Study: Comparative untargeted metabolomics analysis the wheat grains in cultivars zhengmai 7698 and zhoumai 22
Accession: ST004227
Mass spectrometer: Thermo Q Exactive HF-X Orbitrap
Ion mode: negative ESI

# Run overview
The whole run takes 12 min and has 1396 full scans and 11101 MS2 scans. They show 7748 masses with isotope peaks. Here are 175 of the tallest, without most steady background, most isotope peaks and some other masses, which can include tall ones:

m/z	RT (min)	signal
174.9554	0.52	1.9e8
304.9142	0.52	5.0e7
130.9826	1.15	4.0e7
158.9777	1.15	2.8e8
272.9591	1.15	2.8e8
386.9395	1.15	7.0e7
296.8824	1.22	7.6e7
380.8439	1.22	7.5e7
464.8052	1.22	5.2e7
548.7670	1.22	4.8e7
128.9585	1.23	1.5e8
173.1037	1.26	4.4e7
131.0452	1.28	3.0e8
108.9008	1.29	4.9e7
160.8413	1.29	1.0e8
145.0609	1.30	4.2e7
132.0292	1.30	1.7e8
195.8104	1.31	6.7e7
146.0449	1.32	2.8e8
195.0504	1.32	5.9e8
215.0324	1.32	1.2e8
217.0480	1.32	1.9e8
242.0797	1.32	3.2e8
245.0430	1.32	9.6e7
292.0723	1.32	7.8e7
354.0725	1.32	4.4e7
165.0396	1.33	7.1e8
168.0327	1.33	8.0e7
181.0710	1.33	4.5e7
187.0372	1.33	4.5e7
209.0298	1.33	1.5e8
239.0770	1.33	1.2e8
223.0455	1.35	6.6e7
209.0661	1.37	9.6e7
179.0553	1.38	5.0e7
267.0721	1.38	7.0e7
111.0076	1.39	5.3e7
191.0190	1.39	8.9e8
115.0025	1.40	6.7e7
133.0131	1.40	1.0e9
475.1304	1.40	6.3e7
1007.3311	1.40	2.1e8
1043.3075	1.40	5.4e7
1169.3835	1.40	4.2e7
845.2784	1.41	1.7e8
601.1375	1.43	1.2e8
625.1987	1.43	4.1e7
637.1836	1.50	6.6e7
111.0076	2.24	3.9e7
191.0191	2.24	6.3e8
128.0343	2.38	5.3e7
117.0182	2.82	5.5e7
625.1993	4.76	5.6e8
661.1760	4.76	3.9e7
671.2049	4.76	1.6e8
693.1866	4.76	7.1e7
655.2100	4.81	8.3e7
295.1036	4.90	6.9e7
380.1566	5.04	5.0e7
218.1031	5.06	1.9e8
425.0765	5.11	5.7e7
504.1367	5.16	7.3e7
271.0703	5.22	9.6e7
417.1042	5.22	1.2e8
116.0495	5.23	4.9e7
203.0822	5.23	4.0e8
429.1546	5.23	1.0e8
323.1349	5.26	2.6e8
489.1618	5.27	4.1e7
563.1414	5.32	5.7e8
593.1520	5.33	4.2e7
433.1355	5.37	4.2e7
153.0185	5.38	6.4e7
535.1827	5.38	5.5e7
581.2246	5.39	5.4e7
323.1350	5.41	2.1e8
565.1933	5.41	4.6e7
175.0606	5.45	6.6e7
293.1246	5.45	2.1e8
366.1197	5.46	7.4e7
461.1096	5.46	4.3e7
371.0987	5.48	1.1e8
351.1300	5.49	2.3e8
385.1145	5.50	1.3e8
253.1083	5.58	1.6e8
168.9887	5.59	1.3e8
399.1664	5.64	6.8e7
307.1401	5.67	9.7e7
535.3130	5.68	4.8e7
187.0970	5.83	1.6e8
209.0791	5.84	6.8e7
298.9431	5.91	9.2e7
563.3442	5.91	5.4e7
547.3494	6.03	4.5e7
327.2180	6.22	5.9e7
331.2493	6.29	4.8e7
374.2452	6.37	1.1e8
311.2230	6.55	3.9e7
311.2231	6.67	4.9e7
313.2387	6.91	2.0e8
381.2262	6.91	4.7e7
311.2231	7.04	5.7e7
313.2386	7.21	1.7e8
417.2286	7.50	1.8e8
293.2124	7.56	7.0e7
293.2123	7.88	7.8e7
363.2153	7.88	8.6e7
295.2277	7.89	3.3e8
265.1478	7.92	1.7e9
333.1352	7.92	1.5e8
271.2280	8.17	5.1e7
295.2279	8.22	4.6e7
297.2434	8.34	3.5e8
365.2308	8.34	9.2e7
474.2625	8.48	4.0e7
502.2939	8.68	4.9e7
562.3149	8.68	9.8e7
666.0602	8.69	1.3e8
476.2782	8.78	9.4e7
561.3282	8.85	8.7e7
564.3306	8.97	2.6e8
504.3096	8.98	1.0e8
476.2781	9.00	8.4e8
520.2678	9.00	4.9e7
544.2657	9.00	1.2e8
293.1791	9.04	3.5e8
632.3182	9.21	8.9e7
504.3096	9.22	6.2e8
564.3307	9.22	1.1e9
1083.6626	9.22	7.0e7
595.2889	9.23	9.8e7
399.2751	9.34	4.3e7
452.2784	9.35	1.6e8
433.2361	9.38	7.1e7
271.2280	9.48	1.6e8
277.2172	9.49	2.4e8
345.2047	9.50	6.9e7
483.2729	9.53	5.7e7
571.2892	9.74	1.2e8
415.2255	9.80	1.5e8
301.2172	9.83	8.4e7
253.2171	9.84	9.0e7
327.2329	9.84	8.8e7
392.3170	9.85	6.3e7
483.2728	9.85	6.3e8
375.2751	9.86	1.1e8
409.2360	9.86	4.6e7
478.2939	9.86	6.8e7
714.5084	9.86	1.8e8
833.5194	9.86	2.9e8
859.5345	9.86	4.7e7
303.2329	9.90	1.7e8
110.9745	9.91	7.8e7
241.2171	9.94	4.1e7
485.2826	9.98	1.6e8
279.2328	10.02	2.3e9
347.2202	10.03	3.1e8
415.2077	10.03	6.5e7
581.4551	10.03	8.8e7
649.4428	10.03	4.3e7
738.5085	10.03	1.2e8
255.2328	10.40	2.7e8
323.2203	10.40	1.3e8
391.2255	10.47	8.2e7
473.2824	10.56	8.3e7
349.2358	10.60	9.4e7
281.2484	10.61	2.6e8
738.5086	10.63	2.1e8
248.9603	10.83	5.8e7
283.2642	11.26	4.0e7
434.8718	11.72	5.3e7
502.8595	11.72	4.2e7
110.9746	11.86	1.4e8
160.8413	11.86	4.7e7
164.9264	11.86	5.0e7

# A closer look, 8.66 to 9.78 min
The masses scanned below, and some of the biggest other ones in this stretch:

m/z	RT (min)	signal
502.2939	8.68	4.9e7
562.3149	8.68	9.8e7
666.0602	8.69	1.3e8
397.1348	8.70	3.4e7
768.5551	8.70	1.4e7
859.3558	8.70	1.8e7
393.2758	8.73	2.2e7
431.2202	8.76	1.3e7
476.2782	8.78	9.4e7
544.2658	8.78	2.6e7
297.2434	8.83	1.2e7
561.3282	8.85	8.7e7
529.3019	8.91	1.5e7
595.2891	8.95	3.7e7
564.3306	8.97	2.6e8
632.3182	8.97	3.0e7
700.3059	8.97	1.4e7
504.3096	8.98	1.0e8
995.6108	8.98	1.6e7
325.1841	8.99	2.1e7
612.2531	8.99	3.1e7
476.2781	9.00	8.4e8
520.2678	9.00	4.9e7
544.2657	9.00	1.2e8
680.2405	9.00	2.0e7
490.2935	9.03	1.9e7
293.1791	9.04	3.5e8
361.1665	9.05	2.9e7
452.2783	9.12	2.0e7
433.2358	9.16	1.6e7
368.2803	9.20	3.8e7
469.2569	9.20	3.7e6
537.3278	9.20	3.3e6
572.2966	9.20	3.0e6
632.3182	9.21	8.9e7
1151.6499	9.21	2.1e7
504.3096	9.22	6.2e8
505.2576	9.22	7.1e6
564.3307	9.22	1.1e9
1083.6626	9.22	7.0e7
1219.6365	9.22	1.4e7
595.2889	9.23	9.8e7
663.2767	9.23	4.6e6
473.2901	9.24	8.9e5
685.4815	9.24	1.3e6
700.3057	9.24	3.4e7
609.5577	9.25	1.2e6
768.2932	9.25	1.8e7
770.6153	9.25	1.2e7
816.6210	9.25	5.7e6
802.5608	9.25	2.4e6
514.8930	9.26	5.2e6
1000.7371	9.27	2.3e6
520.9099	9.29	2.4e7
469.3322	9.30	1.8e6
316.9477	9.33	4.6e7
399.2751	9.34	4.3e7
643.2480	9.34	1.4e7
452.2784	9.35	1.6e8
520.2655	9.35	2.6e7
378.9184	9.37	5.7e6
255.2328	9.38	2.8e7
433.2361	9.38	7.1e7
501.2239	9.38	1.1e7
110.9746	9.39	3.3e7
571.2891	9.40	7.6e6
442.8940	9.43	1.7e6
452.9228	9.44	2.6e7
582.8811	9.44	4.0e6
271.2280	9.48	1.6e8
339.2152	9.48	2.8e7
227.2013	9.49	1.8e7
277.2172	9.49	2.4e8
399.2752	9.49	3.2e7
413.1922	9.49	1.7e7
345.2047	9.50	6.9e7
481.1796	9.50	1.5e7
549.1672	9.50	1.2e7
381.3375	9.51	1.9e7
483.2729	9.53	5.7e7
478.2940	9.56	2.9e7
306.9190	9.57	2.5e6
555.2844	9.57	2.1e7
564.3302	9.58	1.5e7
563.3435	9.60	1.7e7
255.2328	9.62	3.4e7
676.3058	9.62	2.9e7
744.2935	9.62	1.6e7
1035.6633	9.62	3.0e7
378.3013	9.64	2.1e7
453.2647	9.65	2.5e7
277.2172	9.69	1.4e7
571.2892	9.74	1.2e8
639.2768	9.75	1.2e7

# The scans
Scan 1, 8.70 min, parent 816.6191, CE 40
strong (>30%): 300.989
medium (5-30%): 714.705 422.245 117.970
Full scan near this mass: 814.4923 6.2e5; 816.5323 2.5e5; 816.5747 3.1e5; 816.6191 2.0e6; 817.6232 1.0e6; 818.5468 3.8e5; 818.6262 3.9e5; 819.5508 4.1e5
Tentative composition C45H86NO11-. Another ion of the same compound would help confirm this.

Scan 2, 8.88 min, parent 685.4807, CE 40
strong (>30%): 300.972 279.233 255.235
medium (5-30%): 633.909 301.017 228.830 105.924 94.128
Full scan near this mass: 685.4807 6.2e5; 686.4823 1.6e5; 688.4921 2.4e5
Ion formula C38H70O8P-; adduct and structure open. This scan alone may not settle the call.

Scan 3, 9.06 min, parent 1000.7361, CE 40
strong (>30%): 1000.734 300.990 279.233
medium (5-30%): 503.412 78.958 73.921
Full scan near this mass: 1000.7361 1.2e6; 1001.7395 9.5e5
C59H103NO9P-; most likely C59H104NO9P as [M-H]-. No structure assigned.

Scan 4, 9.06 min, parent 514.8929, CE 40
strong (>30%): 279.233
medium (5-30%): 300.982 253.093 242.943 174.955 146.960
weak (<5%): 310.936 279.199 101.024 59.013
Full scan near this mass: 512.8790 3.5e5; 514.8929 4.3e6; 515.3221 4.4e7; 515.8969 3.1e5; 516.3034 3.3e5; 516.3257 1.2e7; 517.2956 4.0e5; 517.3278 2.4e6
Reads as inorganic or metal-containing ion. This scan alone may not settle the call. Confidence 0.78. The spectrum may be mixed.

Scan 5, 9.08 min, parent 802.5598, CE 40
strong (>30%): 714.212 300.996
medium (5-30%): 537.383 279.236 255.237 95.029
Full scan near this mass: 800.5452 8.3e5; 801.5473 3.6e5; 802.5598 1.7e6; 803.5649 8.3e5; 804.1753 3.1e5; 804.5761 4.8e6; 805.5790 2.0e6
Ion formula C43H81NO10P-; adduct and structure open. This scan alone may not settle the call.

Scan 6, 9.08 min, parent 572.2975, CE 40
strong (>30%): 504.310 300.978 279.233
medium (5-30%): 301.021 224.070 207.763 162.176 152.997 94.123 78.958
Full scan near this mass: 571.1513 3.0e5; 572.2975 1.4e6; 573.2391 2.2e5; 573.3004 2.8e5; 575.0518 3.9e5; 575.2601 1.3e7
Tentative composition C26H48NNaO9P-. Another ion of the same compound would help confirm this.

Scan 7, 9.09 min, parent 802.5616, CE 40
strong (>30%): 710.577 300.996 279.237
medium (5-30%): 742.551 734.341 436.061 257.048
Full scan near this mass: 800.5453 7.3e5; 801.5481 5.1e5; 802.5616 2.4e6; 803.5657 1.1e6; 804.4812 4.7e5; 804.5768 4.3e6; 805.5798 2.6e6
Ion formula C43H81NO10P-; adduct and structure open.

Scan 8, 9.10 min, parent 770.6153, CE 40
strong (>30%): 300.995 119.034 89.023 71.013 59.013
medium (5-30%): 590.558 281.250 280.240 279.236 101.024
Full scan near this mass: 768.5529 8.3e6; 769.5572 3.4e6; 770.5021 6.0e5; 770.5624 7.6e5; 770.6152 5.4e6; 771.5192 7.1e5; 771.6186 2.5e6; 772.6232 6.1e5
Probably HexCer 38:1;O3, C44H85NO9, as [M-H]-. Confidence 0.87.

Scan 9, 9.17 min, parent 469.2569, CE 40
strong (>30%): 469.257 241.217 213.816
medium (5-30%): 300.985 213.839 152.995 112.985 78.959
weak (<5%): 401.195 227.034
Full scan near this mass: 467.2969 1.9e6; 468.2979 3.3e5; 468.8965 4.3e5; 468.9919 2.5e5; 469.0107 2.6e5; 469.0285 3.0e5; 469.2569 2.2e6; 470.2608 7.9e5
Ion formula C21H42O9P-; adduct and structure open. This scan alone may not settle the call.

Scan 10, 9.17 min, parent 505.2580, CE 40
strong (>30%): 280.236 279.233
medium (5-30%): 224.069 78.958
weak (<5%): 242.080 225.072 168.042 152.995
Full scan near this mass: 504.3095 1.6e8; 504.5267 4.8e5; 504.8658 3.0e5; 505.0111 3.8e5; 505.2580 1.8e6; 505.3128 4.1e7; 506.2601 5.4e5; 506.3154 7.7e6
Tentative composition C24H42O9P-. The spectrum may be mixed.

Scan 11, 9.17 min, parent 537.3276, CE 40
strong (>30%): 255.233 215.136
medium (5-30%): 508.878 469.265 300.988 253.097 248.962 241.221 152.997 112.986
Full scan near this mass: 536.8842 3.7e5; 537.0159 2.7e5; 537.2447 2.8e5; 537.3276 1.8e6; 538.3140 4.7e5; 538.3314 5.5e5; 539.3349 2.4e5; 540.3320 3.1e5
Tentative composition C26H49O11-. This scan alone may not settle the call. Much of the strong signal is not assigned to this ion.

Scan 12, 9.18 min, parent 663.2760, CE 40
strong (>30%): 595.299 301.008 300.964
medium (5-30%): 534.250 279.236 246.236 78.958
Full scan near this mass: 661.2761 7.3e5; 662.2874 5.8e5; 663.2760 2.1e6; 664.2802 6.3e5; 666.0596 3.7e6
Unassigned.

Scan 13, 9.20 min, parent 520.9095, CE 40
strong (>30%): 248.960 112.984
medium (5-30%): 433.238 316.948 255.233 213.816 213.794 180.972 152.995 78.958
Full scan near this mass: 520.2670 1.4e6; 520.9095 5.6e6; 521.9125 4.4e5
Reads as inorganic or metal-containing ion. Confidence 0.80.

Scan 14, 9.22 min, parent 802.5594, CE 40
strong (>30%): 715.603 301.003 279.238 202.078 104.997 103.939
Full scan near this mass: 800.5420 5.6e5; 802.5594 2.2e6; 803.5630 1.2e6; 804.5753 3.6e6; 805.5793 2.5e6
Tentative composition C43H81NO10P-.

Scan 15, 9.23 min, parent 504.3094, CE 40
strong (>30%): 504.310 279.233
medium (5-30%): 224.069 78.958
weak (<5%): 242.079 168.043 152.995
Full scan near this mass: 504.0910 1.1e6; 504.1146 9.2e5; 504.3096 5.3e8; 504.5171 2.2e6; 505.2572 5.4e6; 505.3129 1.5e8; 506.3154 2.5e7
Ion formula C25H47NO7P-; adduct and structure open. Another ion of the same compound would help confirm this.

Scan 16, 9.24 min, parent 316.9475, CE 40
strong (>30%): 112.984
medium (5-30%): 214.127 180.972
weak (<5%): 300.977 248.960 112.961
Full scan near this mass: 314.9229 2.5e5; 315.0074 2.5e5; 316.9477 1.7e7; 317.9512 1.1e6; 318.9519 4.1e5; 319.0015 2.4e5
Probably not a sample metabolite as such: salt cluster ion, C5HO6F6Na2-. Confidence 0.95.

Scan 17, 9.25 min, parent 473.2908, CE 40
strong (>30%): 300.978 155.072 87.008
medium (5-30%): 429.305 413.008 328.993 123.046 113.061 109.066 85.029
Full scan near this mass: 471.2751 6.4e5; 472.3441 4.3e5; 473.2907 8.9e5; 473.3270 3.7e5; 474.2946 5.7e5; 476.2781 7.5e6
No annotation.

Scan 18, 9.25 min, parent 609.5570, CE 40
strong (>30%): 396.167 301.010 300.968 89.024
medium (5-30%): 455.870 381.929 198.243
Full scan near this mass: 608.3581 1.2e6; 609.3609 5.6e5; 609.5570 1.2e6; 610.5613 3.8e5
Reads as inorganic or metal-containing ion. This scan alone may not settle the call. Confidence 0.78.

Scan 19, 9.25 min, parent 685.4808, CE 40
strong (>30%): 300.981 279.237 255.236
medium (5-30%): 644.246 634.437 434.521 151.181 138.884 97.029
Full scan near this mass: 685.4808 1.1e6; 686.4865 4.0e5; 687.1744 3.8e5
Ion formula C38H70O8P-; adduct and structure open. Much of the strong signal is not assigned to this ion.

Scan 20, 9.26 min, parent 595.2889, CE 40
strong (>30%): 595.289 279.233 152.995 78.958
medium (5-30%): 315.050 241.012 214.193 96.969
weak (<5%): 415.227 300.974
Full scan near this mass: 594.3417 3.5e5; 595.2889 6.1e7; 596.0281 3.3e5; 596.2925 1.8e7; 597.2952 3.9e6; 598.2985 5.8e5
Level 3: LPI 18:2 | C27H49O12P | [M-H]-.

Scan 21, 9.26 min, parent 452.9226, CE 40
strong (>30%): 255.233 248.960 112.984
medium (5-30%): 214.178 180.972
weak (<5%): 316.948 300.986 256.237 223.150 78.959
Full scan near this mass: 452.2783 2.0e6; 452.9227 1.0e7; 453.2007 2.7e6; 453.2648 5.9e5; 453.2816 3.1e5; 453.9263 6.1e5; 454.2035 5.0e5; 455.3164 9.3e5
Reads as inorganic or metal-containing ion. Confidence 0.80.

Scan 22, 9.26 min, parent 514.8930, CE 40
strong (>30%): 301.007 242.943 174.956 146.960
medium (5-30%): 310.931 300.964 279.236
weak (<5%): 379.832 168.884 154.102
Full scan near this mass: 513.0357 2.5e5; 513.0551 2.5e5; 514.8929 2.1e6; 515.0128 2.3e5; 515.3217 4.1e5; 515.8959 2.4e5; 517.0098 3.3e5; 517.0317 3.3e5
Reads as inorganic or metal-containing ion. This scan alone may not settle the call. Confidence 0.78.

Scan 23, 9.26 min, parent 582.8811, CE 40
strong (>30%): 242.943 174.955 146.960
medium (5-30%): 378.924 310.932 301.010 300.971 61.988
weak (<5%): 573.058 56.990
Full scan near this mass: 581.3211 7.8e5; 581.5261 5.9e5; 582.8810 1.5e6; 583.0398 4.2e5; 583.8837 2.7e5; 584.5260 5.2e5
Reads as inorganic or metal-containing ion. Confidence 0.80.

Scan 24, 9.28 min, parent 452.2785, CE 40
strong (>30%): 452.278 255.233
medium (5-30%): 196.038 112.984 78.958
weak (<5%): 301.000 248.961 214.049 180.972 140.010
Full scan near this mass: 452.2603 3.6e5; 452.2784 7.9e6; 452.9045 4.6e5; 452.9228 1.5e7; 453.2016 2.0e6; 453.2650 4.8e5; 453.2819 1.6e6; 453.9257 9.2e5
Tentative composition C21H43NO7P-. This scan alone may not settle the call. The spectrum may be mixed.

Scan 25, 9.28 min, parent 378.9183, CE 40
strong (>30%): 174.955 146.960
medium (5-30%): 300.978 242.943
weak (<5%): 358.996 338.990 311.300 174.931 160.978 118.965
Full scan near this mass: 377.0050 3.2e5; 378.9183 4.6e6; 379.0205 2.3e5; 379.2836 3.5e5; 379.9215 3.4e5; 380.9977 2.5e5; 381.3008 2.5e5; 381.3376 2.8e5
Reads as inorganic or metal-containing ion. Confidence 0.80.

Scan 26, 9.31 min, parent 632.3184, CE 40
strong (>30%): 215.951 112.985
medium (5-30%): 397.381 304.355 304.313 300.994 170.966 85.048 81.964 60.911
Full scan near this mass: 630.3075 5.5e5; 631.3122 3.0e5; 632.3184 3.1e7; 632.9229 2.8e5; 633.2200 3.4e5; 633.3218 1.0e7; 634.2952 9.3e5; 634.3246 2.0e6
Ion formula C28H52NNaO11P-; adduct and structure open. Another ion of the same compound would help confirm this. Confidence 0.98.

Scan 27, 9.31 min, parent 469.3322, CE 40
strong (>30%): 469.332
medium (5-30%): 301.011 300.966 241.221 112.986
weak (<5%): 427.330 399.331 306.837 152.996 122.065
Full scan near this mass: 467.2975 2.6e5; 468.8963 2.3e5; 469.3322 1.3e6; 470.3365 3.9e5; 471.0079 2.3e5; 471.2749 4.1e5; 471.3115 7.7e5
Tentative composition C30H45O4-.

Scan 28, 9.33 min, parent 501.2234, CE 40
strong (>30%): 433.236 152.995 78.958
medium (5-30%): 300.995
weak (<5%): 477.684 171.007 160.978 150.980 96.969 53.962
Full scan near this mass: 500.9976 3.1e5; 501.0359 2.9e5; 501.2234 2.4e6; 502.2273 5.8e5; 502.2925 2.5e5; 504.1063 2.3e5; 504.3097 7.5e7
Lipid LPA 18:2 (C21H39O7P, [M-H+HCOONa]-); chains and positions are not fixed. Another ion of the same compound would help confirm this. Confidence 0.90.

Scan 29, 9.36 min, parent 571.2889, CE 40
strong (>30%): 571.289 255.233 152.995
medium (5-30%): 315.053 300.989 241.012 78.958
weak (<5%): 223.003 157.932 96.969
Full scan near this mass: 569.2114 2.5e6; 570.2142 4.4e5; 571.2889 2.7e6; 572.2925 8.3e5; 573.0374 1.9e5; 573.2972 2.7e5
LPI 16:0, C25H49O12P, [M-H]-; lysophosphatidylinositol by its class-specific fragments.

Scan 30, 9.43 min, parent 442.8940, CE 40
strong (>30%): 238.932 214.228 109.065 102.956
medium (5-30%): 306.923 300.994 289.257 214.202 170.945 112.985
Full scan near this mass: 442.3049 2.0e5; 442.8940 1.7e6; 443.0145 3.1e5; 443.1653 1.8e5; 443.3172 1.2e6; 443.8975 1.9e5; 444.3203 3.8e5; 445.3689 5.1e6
Reads as inorganic or metal-containing ion. This scan alone may not settle the call. Confidence 0.78. The spectrum may be mixed.

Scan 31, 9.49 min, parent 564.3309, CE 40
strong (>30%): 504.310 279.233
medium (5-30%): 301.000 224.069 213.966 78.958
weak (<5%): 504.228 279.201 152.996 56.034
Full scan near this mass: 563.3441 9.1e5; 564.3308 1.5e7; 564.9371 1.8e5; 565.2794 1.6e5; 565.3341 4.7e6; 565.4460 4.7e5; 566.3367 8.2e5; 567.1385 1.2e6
LPC 18:2, C26H50NO7P, [M+HCOO]-; lysophosphatidylcholine by its class-specific fragments.

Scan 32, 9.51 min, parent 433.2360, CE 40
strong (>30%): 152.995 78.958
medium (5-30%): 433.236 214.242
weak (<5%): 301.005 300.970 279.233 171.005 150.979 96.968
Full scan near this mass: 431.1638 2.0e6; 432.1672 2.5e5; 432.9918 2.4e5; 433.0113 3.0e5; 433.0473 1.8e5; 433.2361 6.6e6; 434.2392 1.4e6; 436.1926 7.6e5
Comes out with scan 28, and together they fit one molecule, C21H39O7P, as [M-H+HCOONa]- there and [M-H]- here. So this ion is probably C21H38O7P-.

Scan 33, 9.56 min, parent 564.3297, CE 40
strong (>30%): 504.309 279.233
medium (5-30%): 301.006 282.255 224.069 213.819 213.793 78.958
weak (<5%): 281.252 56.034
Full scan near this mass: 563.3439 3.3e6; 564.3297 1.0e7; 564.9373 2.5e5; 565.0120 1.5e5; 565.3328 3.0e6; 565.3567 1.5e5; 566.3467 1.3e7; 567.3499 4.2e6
LPC 18:2, C26H50NO7P, [M+HCOO]-; lysophosphatidylcholine by its class-specific fragments.

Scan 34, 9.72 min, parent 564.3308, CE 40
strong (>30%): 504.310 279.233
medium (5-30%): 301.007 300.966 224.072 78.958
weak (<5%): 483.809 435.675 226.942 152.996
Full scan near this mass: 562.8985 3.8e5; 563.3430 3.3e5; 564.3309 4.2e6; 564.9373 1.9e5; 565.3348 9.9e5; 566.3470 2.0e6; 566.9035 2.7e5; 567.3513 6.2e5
Lipid: LPC 18:2 (C26H50NO7P, [M+HCOO]-).

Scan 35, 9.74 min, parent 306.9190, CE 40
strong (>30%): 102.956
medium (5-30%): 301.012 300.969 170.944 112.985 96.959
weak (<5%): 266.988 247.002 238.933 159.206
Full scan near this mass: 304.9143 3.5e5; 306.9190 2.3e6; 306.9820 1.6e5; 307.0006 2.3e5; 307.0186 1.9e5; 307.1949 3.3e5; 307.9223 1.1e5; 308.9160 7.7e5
Reads as inorganic or metal-containing ion. Confidence 0.80.

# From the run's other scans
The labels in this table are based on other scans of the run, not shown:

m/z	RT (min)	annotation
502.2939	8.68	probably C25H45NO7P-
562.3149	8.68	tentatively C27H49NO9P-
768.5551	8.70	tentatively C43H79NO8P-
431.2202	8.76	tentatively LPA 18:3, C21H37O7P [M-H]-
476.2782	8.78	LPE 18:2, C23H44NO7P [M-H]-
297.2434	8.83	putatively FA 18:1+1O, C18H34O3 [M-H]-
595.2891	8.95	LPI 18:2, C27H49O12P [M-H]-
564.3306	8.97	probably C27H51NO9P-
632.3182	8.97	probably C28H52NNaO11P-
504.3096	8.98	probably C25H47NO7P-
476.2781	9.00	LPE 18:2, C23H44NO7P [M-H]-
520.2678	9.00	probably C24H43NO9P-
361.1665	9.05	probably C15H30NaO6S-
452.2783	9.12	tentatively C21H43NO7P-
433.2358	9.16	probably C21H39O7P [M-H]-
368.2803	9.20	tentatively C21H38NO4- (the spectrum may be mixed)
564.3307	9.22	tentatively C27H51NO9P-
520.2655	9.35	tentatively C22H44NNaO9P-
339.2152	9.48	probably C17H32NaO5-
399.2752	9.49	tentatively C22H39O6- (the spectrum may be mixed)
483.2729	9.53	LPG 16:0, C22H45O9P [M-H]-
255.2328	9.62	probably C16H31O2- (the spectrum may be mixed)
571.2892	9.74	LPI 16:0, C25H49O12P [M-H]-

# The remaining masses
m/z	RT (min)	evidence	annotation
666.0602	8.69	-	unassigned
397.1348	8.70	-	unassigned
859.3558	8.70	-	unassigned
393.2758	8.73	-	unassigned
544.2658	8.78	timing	probably [M-H+HCOONa]- of the molecule that gives 476.2782 (LPE 18:2)
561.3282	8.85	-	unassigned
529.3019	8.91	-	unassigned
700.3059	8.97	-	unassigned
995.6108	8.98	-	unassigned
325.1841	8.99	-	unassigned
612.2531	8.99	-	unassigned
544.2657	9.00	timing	probably [M-H+HCOONa]- of the molecule that gives 476.2781 (LPE 18:2)
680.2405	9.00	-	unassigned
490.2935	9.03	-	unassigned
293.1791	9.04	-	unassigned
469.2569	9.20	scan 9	probably C21H42O9P-
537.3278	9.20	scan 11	tentatively C26H49O11- (the spectrum may be mixed)
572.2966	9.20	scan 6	tentatively C26H48NNaO9P-
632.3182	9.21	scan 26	probably C28H52NNaO11P-
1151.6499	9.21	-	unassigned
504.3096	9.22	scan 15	probably C25H47NO7P-
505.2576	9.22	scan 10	tentatively C24H42O9P- (the spectrum may be mixed)
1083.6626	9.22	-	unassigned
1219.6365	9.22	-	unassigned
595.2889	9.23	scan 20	LPI 18:2, C27H49O12P [M-H]-
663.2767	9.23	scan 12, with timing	probably [M-H+HCOONa]- of the molecule that gives 595.2889 (LPI 18:2)
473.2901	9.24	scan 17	unassigned
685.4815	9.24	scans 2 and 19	probably C38H70O8P-
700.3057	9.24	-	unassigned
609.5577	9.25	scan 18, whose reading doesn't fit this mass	unassigned
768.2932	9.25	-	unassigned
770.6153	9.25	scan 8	likely HexCer 38:1;O3, C44H85NO9 [M-H]-
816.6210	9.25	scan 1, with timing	probably [M+HCOO]- of the molecule that gives 770.6153 (likely HexCer 38:1;O3)
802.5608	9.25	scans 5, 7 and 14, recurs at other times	probably C43H81NO10P- (perhaps background, or a peak's tail)
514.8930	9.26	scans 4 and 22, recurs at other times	probably an inorganic or metal-containing ion (perhaps background, or a peak's tail)
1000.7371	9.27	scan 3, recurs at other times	probably C59H104NO9P [M-H]- (perhaps background, or a peak's tail)
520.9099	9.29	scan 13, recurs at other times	probably an inorganic or metal-containing ion (perhaps background, or a peak's tail)
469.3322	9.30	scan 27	tentatively C30H45O4-
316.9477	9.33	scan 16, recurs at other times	probably a salt cluster ion (perhaps background, or a peak's tail)
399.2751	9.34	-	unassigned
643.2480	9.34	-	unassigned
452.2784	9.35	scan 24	tentatively C21H43NO7P- (the spectrum may be mixed)
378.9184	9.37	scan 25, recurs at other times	probably an inorganic or metal-containing ion (perhaps background, or a peak's tail)
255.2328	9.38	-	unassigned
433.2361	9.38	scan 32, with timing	probably [M-H]- of the molecule that gives 501.2239 (likely LPA 18:2)
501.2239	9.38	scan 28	likely LPA 18:2, C21H39O7P [M-H+HCOONa]-
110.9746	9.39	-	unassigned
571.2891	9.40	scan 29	LPI 16:0, C25H49O12P [M-H]-
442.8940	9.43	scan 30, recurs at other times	probably an inorganic or metal-containing ion (perhaps background, or a peak's tail)
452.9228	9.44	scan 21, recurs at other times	probably an inorganic or metal-containing ion (perhaps background, or a peak's tail)
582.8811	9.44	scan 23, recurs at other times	probably an inorganic or metal-containing ion (perhaps background, or a peak's tail)
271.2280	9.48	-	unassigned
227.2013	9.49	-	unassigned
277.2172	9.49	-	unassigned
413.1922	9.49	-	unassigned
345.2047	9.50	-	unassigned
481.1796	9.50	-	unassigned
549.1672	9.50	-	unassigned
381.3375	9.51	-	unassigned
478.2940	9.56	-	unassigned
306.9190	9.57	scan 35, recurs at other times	probably an inorganic or metal-containing ion (perhaps background, or a peak's tail)
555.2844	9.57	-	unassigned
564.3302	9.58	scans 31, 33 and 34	LPC 18:2, C26H50NO7P [M+HCOO]-
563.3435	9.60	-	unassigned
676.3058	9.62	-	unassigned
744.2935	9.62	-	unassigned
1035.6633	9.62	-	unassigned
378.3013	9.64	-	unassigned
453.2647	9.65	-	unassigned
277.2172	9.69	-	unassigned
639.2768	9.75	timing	probably [M-H+HCOONa]- of the molecule that gives 571.2892 (LPI 16:0)

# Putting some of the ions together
- At 8.78 min, 2 masses probably come from one molecule, LPE 18:2 (C23H44NO7P): 476.2782 [M-H]- and 544.2658 [M-H+HCOONa]-.
- At 9.00 min, 2 masses probably come from one molecule, LPE 18:2 (C23H44NO7P): 476.2781 [M-H]- and 544.2657 [M-H+HCOONa]-.
- At 9.23 min, 2 masses probably come from one molecule, LPI 18:2 (C27H49O12P): 595.2889 [M-H]- and 663.2767 [M-H+HCOONa]-.
- At 9.25 min, 2 masses probably come from one molecule, likely HexCer 38:1;O3 (C44H85NO9): 770.6153 [M-H]- and 816.6210 [M+HCOO]-.
- At 9.38 min, 2 masses probably come from one molecule, likely LPA 18:2 (C21H39O7P): 501.2239 [M-H+HCOONa]- and 433.2361 [M-H]-.
- At 9.74 min, 2 masses probably come from one molecule, LPI 16:0 (C25H49O12P): 571.2892 [M-H]- and 639.2768 [M-H+HCOONa]-.